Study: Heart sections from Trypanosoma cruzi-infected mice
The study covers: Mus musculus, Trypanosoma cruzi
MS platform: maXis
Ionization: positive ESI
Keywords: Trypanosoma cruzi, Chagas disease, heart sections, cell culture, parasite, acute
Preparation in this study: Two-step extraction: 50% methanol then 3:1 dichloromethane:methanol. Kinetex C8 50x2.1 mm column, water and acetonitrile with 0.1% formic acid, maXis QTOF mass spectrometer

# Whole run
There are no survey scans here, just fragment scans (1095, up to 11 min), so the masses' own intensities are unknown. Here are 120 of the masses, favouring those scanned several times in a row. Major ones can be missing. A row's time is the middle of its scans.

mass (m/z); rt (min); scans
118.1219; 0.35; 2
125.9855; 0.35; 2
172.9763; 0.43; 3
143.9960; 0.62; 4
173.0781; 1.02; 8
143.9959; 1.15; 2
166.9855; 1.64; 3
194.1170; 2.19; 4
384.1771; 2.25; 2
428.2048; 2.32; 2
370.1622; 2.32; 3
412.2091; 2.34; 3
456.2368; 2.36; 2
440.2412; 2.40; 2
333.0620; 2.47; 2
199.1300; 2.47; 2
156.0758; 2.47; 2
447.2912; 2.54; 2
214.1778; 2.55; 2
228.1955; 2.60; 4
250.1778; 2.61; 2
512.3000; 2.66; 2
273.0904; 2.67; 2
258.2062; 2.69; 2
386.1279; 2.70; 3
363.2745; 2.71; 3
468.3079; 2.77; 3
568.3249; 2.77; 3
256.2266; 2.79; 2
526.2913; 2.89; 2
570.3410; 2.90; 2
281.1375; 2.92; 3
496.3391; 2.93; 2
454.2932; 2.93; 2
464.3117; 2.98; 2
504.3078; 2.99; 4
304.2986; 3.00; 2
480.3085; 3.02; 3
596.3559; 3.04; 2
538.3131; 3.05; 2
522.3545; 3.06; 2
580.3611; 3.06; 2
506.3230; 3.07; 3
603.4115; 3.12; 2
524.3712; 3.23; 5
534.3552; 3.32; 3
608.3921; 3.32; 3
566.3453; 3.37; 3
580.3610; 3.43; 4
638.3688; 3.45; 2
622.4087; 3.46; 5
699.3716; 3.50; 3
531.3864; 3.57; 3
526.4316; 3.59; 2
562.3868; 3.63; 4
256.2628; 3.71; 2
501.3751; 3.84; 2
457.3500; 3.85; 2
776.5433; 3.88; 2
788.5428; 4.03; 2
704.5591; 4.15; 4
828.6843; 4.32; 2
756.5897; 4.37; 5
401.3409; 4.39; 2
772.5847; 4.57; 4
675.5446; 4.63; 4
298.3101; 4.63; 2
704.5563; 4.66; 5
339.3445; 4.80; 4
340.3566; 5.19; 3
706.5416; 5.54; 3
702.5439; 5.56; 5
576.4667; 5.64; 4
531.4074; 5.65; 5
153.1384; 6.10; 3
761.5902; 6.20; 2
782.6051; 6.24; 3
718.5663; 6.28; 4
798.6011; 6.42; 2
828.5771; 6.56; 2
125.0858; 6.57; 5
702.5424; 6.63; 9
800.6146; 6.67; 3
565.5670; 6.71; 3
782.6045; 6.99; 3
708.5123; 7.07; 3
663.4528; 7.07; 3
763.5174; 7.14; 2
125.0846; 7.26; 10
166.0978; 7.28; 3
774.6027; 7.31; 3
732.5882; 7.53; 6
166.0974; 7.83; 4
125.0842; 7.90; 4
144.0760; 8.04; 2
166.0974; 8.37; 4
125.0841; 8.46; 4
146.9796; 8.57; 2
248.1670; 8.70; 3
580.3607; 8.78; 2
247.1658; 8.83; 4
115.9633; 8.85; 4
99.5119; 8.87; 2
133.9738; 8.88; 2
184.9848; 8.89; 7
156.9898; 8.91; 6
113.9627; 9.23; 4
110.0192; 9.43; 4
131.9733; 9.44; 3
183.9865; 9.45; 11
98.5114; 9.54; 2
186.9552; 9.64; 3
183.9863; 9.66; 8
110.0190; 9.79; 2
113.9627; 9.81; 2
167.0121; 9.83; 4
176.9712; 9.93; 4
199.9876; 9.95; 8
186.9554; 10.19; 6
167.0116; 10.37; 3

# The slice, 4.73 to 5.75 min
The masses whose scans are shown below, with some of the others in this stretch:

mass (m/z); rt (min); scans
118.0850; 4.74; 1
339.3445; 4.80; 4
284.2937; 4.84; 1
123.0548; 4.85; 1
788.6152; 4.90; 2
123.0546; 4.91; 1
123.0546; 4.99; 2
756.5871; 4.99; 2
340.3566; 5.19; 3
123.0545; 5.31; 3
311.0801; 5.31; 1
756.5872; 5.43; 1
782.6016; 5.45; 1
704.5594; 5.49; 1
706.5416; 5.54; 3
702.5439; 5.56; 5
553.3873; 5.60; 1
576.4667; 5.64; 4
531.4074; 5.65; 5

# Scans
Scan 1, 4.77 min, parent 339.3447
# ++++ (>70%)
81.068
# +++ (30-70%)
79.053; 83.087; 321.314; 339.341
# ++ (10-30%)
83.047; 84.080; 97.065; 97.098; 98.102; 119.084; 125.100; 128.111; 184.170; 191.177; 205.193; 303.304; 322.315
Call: Low-mass fragments fit 84.080 C5H10N+, 83.087 C6H11+. Possible markers: 84.080 (lysine or pipecolate immonium).

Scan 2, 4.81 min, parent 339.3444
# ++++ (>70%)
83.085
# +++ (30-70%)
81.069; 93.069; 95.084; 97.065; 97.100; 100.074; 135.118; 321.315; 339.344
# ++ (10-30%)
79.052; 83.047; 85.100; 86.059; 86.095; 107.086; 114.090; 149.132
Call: Low-mass fragments fit 135.118 C10H15+, 107.086 C8H11+, 97.100 C7H13+, 93.069 C7H9+, 86.095 C5H12N+, 86.059 C4H8NO+, 85.100 C6H13+, 83.085 C6H11+. Possible markers: 86.095 (leucine or isoleucine immonium).

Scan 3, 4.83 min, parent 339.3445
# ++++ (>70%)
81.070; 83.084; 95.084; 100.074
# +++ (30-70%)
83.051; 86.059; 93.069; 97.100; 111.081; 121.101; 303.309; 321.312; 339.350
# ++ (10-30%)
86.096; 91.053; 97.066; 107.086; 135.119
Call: Low-mass fragments fit 121.101 C9H13+, 107.086 C8H11+, 97.100 C7H13+, 86.096 C5H12N+, 86.059 C4H8NO+, 83.084 C6H11+, 81.070 C6H9+. Possible markers: 86.096 (leucine or isoleucine immonium).

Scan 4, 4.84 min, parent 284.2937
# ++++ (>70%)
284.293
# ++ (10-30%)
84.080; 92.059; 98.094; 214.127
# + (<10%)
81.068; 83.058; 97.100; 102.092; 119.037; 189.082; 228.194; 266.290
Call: Best ion formula, uncertain: C18H38NO+.

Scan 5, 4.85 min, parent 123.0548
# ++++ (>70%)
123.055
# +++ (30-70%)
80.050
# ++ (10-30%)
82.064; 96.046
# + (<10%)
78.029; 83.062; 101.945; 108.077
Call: Tentatively Nicotinamide, NC(=O)c1cccnc1 (C6H6N2O, [M+H]+). Likely class: Pyridines and derivatives. This scan alone may not settle the call.
Peaks:
  123.055 precursor
  80.050 C5H6N+ loss of HNCO
Chance of each structure for C6H6N2O [M+H]+:
  Nicotinamide, NC(=O)c1cccnc1: 0.64
  Isonicotinamide, NC(=O)c1ccncc1: 0.09
  other: 0.27

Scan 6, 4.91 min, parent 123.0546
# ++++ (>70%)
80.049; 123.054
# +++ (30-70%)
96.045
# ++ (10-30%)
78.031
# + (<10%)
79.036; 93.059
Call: Tentatively Nicotinamide, NC(=O)c1cccnc1 (C6H6N2O, [M+H]+). Likely class: Pyridines and derivatives.
Peaks:
  123.054 precursor
  96.045 C5H6NO+ loss of HCN
  80.049 C5H6N+ loss of HNCO
Chance of each structure for C6H6N2O [M+H]+:
  Nicotinamide, NC(=O)c1cccnc1: 0.64
  other: 0.36

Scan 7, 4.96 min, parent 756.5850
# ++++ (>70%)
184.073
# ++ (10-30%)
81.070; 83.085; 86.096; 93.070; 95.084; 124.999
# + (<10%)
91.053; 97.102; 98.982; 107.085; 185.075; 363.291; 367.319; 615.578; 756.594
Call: Best ion formula, uncertain: C43H83NO7P+.
Peaks:
  756.594 precursor
  615.578 C38H80O3P+
  367.319 C23H43O3+
  107.085 C8H11+
  98.982 H4O4P+
  97.102 C7H13+
  95.084 C7H11+
  93.070 C7H9+
  91.053 C7H7+
  86.096 C5H12N+
  83.085 C6H11+
  81.070 C6H9+

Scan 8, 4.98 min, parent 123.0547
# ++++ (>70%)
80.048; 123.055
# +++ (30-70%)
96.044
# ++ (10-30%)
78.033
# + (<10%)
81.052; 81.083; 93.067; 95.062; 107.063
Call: Tentatively Nicotinamide, NC(=O)c1cccnc1 (C6H6N2O, [M+H]+). Likely class: Pyridines and derivatives.
Peaks:
  123.055 precursor
  96.044 C5H6NO+ loss of HCN
  80.048 C5H6N+ loss of HNCO
  78.033 C5H4N+ loss of CH3NO
Chance of each structure for C6H6N2O [M+H]+:
  Nicotinamide, NC(=O)c1cccnc1: 0.63
  other: 0.37

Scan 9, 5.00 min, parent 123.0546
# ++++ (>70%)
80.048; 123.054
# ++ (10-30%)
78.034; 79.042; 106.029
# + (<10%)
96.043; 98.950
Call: [M+H]+ of C6H6N2O, probably Nicotinamide, NC(=O)c1cccnc1. Likely class: Pyridines and derivatives.
Peaks:
  123.054 precursor
  106.029 C6H4NO+ loss of NH3
  96.043 C5H6NO+ loss of HCN
  80.048 C5H6N+ loss of HNCO
  78.034 C5H4N+ loss of CH3NO
Chance of each structure for C6H6N2O [M+H]+:
  Nicotinamide, NC(=O)c1cccnc1: 0.88
  other: 0.12

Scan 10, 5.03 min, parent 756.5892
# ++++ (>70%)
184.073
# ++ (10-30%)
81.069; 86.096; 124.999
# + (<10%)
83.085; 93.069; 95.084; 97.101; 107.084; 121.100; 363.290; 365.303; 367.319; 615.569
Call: The ion is C43H83NO7P+. Likely class: Glycerophospholipids. This scan alone may not settle the call.
Peaks:
  615.569 C41H75O3+
  367.319 C23H43O3+
  365.303 C23H41O3+
  121.100 C9H13+
  107.084 C8H11+
  97.101 C7H13+
  95.084 C7H11+
  93.069 C7H9+
  86.096 C5H12N+
  83.085 C6H11+
  81.069 C6H9+

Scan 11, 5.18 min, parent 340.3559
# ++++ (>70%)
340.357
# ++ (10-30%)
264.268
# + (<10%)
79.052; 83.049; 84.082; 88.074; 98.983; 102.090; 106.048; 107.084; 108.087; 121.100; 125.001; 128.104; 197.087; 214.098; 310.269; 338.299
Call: The ion is C22H46NO+. This scan alone may not settle the call.

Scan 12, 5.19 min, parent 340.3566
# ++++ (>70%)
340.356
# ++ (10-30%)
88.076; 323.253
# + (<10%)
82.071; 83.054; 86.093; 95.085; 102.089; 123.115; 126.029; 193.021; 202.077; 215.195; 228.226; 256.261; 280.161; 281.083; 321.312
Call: The ion is C22H46NO+. This scan alone may not settle the call.

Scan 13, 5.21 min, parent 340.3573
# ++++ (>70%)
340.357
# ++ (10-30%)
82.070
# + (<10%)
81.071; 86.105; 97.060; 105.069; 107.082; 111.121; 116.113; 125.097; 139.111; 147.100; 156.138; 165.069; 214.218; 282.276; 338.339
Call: Best ion formula, uncertain: C22H46NO+. This scan alone may not settle the call.

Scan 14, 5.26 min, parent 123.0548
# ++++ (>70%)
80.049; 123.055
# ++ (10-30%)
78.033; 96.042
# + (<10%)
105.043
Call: Tentatively Nicotinamide, NC(=O)c1cccnc1 (C6H6N2O, [M+H]+). Likely class: Pyridines and derivatives.
Peaks:
  123.055 precursor
  105.043 C6H5N2+ loss of H2O
  96.042 C5H6NO+ loss of HCN
  80.049 C5H6N+ loss of HNCO
  78.033 C5H4N+ loss of CH3NO
Chance of each structure for C6H6N2O [M+H]+:
  Nicotinamide, NC(=O)c1cccnc1: 0.65
  other: 0.35

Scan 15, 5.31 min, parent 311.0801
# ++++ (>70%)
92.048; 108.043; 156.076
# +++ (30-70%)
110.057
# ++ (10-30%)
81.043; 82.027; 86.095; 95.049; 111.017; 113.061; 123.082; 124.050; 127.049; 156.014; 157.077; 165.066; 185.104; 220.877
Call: Low-mass fragments fit 86.095 C5H12N+. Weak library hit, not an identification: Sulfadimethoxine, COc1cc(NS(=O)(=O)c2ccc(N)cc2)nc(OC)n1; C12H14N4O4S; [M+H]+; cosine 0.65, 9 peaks. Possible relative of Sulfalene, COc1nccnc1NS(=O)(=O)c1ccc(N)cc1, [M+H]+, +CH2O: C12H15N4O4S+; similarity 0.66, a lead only.

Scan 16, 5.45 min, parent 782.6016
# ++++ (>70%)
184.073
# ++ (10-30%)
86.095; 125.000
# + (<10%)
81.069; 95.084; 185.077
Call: Best ion formula, uncertain: C45H85NO7P+.
Peaks:
  95.084 C7H11+
  86.095 C5H12N+
  81.069 C6H9+

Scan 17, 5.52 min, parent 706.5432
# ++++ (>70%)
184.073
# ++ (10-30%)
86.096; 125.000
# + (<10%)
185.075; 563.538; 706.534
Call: C38H77NO8P+; most likely C38H76NO8P as [M+H]+. No structure assigned.
Peaks:
  706.534 precursor
  563.538 C37H71O3+
  86.096 C5H12N+

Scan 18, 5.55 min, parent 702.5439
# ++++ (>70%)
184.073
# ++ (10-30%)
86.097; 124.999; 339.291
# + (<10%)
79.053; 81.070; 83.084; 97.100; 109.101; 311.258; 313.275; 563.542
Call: The ion is C39H77NO7P+.
Peaks:
  563.542 C37H71O3+
  311.258 C19H35O3+
  109.101 C8H13+
  97.100 C7H13+
  86.097 C5H12N+
  83.084 C6H11+
  81.070 C6H9+
  79.053 C6H7+

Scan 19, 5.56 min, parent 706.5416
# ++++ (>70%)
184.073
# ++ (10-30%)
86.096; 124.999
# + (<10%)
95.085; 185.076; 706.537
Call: Lipid: PC 30:0 (C38H76NO8P, [M+H]+). Sum composition; the individual chains are not resolved.
Peaks:
  706.537 precursor
  95.085 C7H11+
  86.096 C5H12N+

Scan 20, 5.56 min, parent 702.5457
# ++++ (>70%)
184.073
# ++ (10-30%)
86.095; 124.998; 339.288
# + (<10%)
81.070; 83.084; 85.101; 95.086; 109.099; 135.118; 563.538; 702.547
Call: The ion is C39H77NO7P+. Likely class: Glycerophospholipids.
Peaks:
  702.547 precursor
  563.538 C37H71O3+
  339.288 C21H39O3+
  95.086 C7H11+
  86.095 C5H12N+
  85.101 C6H13+
  83.084 C6H11+
  81.070 C6H9+

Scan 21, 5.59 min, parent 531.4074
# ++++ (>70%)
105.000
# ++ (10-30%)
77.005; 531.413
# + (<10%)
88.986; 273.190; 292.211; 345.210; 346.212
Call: C30H59O5S+; most likely C30H58O5S as [M+H]+. No structure assigned. Likely class: Carboxylic acids and derivatives.
Peaks:
  345.210 C18H33O4S+
  105.000 C3H5O2S+
  88.986 C2HO4+
  77.005 C2H5OS+

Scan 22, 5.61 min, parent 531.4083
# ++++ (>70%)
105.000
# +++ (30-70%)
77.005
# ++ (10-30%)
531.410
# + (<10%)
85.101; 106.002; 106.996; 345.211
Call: C30H59O5S+; most likely C30H58O5S as [M+H]+. No structure assigned.
Peaks:
  531.410 precursor
  345.211 C18H33O4S+
  105.000 C3H5O2S+
  85.101 C6H13+
  77.005 C2H5OS+
Chance of each structure for C30H58O5S [M+H]+:
  Didodecyl 3,3'-sulphinylbispropionate, CCCCCCCCCCCCOC(=O)CC[S+]([O-])CCC(=O)OCCCCCCCCCCCC: 0.44
  CCCCCCCCCCCCOC(=O)CCSCCC(=O)OCCCCCCC(O)CCCCC: 0.04
  CCCCCCCCCCCCOC(=O)CCSCC(O)C(=O)OCCCCCCCCCCCC: 0.03
  CCCCCCCCCCCCOC(=O)CCSCCC(=O)OCCCCCCCCCCCCO (in silico): 0.03
  other: 0.46

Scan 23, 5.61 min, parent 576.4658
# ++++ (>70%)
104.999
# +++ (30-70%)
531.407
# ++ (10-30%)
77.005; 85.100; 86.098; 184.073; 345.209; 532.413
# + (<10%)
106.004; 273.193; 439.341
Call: Best ion formula, uncertain: C32H66NO5S+.
Peaks:
  531.407 C30H59O5S+ loss of C2H7N
  104.999 C3H5O2S+
  85.100 C6H13+
  77.005 C2H5OS+
Chance of each structure for C32H62O5S [M+NH4]+:
  CCCCCCCCCCCCCCOC(=O)CCS(=O)CCC(=O)OCCCCCCCCCCCC (in silico): 0.10
  other: 0.90

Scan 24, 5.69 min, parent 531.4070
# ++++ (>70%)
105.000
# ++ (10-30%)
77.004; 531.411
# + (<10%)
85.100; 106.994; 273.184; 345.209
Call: C30H59O5S+; most likely C30H58O5S as [M+H]+. No structure assigned. Likely class: Carboxylic acids and derivatives.
Peaks:
  531.411 precursor
  345.209 C18H33O4S+
  273.184 C18H25O2+
  105.000 C3H5O2S+
  85.100 C6H13+
  77.004 C2H5OS+
Chance of each structure for C30H58O5S [M+H]+:
  Didodecyl 3,3'-sulphinylbispropionate, CCCCCCCCCCCCOC(=O)CC[S+]([O-])CCC(=O)OCCCCCCCCCCCC: 0.44
  CCCCCCCCCCCCOC(=O)CCSCCC(=O)OCCCCCCC(O)CCCCC: 0.04
  CCCCCCCCCCCCOC(=O)CCSCC(O)C(=O)OCCCCCCCCCCCC: 0.03
  CCCCCCCCCCCCOC(=O)CCSCCC(=O)OCCCCCCCCCCCCO (in silico): 0.03
  other: 0.46

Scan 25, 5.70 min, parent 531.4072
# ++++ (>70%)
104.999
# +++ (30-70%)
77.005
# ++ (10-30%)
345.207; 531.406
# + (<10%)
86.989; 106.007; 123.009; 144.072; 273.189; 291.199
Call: C30H59O5S+; most likely C30H58O5S as [M+H]+. No structure assigned. Likely class: Carboxylic acids and derivatives.
Peaks:
  531.406 precursor
  345.207 C18H33O4S+
  291.199 C15H31O3S+
  273.189 C15H29O2S+
  123.009 C3H7O3S+
  104.999 C3H5O2S+
  86.989 C3H3OS+
  77.005 C2H5OS+

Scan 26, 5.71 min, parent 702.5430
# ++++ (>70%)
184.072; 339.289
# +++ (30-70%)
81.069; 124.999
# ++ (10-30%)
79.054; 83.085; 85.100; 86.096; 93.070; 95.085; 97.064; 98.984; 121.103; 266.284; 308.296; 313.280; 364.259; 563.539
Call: Best ion formula, uncertain: C39H77NO7P+.
Peaks:
  563.539 C37H71O3+
  339.289 C21H39O3+
  308.296 C20H38NO+
  266.284 C18H36N+
  98.984 H4O4P+
  97.064 C6H9O+
  95.085 C7H11+
  93.070 C7H9+
  85.100 C6H13+
  83.085 C6H11+
  81.069 C6H9+
  79.054 C6H7+

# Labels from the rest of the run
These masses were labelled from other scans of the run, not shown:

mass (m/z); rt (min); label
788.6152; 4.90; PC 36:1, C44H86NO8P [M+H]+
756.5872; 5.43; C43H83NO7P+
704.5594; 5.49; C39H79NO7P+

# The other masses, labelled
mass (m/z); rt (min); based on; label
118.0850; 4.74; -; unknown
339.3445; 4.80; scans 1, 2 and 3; unknown
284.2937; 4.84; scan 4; tentatively C18H38NO+
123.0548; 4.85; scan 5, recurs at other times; tentatively Nicotinamide, C6H6N2O [M+H]+ (perhaps background, or a peak's tail)
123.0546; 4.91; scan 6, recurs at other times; tentatively Nicotinamide, C6H6N2O [M+H]+ (perhaps background, or a peak's tail)
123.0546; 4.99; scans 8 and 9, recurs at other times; likely Nicotinamide, C6H6N2O [M+H]+ (perhaps background, or a peak's tail)
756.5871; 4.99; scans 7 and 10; tentatively C43H83NO7P+
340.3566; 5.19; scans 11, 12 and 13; probably C22H46NO+
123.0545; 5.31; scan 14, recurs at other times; tentatively Nicotinamide, C6H6N2O [M+H]+ (perhaps background, or a peak's tail)
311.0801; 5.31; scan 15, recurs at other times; unknown (perhaps background, or a peak's tail)
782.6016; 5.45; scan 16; tentatively C45H85NO7P+
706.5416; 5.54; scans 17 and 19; PC 30:0, C38H76NO8P [M+H]+
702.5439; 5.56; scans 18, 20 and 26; C39H77NO7P+
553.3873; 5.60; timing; probably [M+Na]+ of the molecule that gives 531.4074 (C30H58O5S)
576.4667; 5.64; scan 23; tentatively C32H66NO5S+
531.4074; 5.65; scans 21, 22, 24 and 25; probably C30H58O5S [M+H]+

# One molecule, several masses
- At 5.65 min, 2 masses probably come from one molecule, C30H58O5S: 531.4074 [M+H]+ and 553.3873 [M+Na]+.